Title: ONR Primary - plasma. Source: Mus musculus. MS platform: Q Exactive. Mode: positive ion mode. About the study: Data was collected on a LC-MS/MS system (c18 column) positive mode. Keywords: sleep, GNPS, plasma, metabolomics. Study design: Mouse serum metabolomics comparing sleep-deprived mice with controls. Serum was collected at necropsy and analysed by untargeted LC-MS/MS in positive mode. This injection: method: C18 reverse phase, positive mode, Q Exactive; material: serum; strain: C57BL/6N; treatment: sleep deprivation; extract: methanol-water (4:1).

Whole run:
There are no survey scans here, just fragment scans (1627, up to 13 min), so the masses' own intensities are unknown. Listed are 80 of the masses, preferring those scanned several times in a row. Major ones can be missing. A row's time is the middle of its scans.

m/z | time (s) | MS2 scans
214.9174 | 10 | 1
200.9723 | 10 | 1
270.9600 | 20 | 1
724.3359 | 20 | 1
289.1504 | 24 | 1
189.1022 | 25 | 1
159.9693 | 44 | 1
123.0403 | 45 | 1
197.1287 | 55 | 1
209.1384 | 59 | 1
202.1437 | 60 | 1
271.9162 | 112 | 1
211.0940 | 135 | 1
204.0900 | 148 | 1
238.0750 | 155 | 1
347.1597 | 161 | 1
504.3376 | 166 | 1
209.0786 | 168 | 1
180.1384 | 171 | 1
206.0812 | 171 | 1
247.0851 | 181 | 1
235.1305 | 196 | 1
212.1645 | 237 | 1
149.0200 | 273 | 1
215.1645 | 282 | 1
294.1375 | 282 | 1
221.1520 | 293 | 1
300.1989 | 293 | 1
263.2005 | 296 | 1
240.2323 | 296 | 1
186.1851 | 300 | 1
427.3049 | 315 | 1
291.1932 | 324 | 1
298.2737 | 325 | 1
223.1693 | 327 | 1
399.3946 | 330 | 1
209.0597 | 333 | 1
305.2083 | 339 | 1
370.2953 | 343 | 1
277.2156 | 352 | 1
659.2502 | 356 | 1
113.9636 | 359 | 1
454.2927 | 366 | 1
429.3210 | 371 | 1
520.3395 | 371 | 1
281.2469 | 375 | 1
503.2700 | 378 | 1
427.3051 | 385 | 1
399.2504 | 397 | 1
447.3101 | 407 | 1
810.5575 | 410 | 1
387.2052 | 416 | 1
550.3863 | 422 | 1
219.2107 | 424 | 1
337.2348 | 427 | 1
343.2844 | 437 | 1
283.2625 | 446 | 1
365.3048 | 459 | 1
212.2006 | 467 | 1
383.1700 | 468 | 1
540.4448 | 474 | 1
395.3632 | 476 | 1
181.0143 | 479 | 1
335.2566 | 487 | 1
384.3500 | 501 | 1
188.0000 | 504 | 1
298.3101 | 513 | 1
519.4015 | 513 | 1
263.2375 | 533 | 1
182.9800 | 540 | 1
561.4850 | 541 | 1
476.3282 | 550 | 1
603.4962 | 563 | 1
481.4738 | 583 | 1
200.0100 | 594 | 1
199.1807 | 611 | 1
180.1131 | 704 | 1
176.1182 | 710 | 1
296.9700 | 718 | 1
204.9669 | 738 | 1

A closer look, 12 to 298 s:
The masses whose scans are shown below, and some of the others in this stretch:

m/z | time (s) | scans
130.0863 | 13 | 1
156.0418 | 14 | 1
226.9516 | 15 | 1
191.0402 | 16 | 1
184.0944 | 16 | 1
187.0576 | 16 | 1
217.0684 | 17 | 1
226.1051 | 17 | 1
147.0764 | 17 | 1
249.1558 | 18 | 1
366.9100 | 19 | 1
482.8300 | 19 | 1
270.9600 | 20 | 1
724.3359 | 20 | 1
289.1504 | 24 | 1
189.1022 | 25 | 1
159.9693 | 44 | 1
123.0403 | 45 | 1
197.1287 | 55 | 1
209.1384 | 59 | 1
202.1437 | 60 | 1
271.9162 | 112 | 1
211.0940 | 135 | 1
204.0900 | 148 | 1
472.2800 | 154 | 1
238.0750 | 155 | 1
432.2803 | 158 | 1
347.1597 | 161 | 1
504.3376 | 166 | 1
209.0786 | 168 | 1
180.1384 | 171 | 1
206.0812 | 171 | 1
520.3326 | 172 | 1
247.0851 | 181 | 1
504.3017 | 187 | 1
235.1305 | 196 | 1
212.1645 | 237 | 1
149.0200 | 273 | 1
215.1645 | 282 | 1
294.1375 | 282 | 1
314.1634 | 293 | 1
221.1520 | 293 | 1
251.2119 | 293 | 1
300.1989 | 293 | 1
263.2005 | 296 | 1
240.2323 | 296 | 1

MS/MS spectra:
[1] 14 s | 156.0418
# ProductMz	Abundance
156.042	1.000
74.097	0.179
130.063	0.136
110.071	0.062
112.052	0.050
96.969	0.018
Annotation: Neutral losses: CO2 to 112.052, C3H9N to 96.969.

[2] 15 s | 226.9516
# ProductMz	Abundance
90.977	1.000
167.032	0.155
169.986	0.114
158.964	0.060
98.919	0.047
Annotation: Likely salt cluster ion. Estimated probability 0.65.

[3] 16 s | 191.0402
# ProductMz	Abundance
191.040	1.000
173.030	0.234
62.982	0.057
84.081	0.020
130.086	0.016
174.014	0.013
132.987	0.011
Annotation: Neutral losses: H2O to 173.030.

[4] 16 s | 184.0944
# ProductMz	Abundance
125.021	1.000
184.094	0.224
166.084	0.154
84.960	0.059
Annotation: Ion formula probably C7H15NNaO3+. Estimated probability 0.68.
Peak formulas, by exact mass:
125.021: C4H6NaO3+ (C3H9N lost)
166.084: C7H13NNaO2+ (H2O lost)
184.094: precursor

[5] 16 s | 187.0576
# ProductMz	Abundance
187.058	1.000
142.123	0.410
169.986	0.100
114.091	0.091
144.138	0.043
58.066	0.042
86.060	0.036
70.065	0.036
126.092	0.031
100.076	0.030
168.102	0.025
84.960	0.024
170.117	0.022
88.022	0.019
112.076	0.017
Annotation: Ion formula probably C6H12NaO5+. This spectrum alone may not be enough to confirm it.

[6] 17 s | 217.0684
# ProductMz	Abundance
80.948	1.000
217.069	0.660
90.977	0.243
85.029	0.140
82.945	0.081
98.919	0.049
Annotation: Likely inorganic or metal-containing ion. Estimated probability 0.80.

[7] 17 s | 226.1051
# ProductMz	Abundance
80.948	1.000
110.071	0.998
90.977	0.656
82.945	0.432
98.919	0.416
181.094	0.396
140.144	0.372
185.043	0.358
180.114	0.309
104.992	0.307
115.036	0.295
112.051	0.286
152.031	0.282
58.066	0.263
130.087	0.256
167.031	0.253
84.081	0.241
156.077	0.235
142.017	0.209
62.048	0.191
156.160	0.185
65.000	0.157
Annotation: Ion formula probably C9H17NNaO4+. This scan alone may not settle the call.

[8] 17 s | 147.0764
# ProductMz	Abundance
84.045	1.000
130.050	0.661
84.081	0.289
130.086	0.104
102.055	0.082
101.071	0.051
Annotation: Putatively Glutamine (C5H10N2O3, [M+H]+): NC(=O)CCC(N)C(=O)O.
Peak formulas, by exact mass:
84.045: C4H6NO+ (CH5NO2 lost)
101.071: C4H9N2O+ (CH2O2 lost)
102.055: C4H8NO2+ (CH3NO lost)
130.050: C5H8NO3+ (NH3 lost)

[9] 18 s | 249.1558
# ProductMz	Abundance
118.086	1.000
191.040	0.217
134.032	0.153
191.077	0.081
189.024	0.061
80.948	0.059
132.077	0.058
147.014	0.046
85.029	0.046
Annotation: Ion formula probably C9H21N4O4+. Another ion of the same compound would help confirm this. Estimated probability 0.84.
Peak formulas, by exact mass:
85.029: C4H5O2+
118.086: C5H12NO2+
132.077: C4H10N3O2+
191.077: C5H11N4O4+ (C4H10 lost)

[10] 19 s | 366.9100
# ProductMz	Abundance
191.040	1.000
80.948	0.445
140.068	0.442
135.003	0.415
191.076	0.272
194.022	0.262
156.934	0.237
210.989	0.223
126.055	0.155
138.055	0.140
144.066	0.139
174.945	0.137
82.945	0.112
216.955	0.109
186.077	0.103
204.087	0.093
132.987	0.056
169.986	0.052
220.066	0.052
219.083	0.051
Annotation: Fragments with one fitting formula: 144.066 C6H10NO3+, 138.055 C7H8NO2+, 126.055 C6H8NO2+.

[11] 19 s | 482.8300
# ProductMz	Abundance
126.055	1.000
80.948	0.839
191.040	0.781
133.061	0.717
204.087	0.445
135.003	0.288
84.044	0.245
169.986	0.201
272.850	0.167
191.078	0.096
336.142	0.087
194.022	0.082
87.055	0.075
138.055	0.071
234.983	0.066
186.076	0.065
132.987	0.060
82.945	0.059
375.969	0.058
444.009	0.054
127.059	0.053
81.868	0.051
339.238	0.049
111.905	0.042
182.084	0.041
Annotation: Fragments with one fitting formula: 138.055 C7H8NO2+, 126.055 C6H8NO2+, 87.055 C3H7N2O+, 84.044 C4H6NO+. Often a marker: 84.044 (glutamate or glutamine fragment); isomers are possible.

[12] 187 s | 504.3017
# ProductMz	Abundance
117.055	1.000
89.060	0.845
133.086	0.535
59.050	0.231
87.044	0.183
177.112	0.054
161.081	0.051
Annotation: [M+NH4]+ of C21H42O12, probably COC(=O)COCCOCCOCCOCCOCCOCCOCCOCCOCCO. Estimated probability 0.78. Class: Carboxylic acids and derivatives.
Possible structures for C21H42O12 [M+NH4]+ (probability):
78% COC(=O)COCCOCCOCCOCCOCCOCCOCCOCCOCCO
22% something else
Peak formulas, by exact mass:
59.050: C3H7O+
87.044: C4H7O2+
89.060: C4H9O2+
117.055: C5H9O3+
133.086: C6H13O3+
161.081: C7H13O4+
177.112: C8H17O4+

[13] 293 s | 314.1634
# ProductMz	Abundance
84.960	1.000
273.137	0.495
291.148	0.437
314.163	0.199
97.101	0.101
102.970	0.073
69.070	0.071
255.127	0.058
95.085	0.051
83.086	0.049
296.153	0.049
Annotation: Fragments with one fitting formula: 97.101 C7H13+, 95.085 C7H11+, 69.070 C5H9+.

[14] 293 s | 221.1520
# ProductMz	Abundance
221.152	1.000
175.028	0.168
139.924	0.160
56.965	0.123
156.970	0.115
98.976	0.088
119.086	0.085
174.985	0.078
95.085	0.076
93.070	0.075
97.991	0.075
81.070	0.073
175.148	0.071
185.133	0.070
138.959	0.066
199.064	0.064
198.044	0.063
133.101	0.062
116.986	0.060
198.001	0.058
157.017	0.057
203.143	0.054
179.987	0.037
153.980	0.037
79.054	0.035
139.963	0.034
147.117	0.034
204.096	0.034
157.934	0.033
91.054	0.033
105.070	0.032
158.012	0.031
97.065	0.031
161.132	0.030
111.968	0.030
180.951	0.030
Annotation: Ion formula probably C12H22NaO2+. Another ion of the same compound would help confirm this.

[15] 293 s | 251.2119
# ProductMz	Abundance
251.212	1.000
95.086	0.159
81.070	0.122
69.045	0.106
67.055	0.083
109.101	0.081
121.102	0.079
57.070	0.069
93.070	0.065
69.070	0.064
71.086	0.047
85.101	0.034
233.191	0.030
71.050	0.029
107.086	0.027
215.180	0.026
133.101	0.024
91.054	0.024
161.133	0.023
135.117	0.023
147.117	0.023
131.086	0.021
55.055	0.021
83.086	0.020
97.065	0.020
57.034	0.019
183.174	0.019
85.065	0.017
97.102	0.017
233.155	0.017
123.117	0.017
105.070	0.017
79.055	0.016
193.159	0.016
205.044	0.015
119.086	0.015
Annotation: Tentative formulas, best first: C15H27N2O+, score 0.74. Top candidate: [M+H]+ of C15H26N2O. Assuming C15H27N2O+: fragment formulas: 193.159 C13H21O+, 183.174 C12H23O+, 161.133 C12H17+, 147.117 C11H15+, 135.117 C10H15+, 133.101 C10H13+, 131.086 C10H11+, 123.117 C9H15+, 121.102 C9H13+, 119.086 C9H11+, 109.101 C8H13+, 107.086 C8H11+, 105.070 C8H9+, 97.102 C7H13+, 97.065 C6H9O+, 95.086 C7H11+, 93.070 C7H9+, 91.054 C7H7+, 85.101 C6H13+, 85.065 C5H9O+, 83.086 C6H11+, 81.070 C6H9+, 79.055 C6H7+, 71.086 C5H11+, 69.070 C5H9+, 69.045 C3H5N2+, 67.055 C5H7+, 57.070 C4H9+, 57.034 C3H5O+, 55.055 C4H7+.

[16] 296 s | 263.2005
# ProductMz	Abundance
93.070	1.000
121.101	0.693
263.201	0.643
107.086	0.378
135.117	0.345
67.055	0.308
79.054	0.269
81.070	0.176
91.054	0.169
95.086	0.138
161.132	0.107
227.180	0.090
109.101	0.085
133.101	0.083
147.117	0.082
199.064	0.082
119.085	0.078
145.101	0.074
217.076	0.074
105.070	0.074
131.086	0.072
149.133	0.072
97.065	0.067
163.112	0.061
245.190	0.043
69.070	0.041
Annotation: Tentatively the lipid FA 17:3;O (C17H28O3, [M+H-H2O]+). Estimated probability 0.56.
Peak formulas, by exact mass:
67.055: C5H7+
69.070: C5H9+
79.054: C6H7+
81.070: C6H9+
91.054: C7H7+
93.070: C7H9+
95.086: C7H11+
97.065: C6H9O+
105.070: C8H9+
107.086: C8H11+
109.101: C8H13+
119.085: C9H11+
121.101: C9H13+
131.086: C10H11+
133.101: C10H13+
135.117: C10H15+
145.101: C11H13+
147.117: C11H15+
149.133: C11H17+
161.132: C12H17+
163.112: C11H15O+
227.180: C17H23+ (2 H2O lost)
245.190: C17H25O+ (H2O lost)
263.201: precursor

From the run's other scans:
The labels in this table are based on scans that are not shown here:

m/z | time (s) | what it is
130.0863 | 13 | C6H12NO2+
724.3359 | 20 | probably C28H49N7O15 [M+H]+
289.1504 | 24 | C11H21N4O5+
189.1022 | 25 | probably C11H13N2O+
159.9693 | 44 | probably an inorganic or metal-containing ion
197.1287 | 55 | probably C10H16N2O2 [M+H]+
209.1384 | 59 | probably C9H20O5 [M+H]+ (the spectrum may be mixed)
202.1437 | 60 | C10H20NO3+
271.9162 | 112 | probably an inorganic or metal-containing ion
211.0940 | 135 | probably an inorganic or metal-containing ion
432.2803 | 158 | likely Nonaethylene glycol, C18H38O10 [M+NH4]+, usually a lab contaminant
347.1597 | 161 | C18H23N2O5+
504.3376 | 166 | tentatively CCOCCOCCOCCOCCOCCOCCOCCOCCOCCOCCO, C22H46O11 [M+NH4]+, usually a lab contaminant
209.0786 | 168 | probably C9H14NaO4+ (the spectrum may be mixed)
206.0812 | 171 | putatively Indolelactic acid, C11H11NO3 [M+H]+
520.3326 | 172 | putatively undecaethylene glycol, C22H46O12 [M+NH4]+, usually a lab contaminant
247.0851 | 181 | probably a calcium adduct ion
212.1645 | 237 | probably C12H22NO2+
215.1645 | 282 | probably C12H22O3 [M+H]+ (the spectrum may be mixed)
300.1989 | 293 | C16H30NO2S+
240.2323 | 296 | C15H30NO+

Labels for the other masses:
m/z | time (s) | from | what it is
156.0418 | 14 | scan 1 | no label
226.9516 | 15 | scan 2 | probably a salt cluster ion
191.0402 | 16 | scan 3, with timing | probably [M+2Na-H]+ of the molecule that gives 147.0764 (putatively Glutamine)
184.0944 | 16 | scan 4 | tentatively C7H15NNaO3+
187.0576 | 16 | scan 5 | tentatively C6H12NaO5+
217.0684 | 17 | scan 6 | probably an inorganic or metal-containing ion
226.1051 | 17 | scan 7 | tentatively C9H17NNaO4+
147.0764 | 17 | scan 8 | putatively Glutamine, C5H10N2O3 [M+H]+
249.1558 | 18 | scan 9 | tentatively C9H21N4O4+
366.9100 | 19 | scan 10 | no label
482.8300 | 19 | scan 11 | no label
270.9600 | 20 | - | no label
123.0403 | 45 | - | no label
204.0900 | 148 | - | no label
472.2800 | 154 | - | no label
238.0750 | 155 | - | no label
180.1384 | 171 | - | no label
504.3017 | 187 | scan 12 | likely COC(=O)COCCOCCOCCOCCOCCOCCOCCOCCOCCO, C21H42O12 [M+NH4]+, usually a lab contaminant
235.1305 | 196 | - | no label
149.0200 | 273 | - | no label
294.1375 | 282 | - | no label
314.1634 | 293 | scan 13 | no label
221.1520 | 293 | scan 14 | tentatively C12H22NaO2+
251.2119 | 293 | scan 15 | no label
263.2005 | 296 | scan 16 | tentatively FA 17:3;O, C17H28O3 [M+H-H2O]+

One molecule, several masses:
- At 17 s, 2 masses probably come from one molecule, putatively Glutamine (C5H10N2O3): 147.0764 [M+H]+ and 191.0402 [M+2Na-H]+.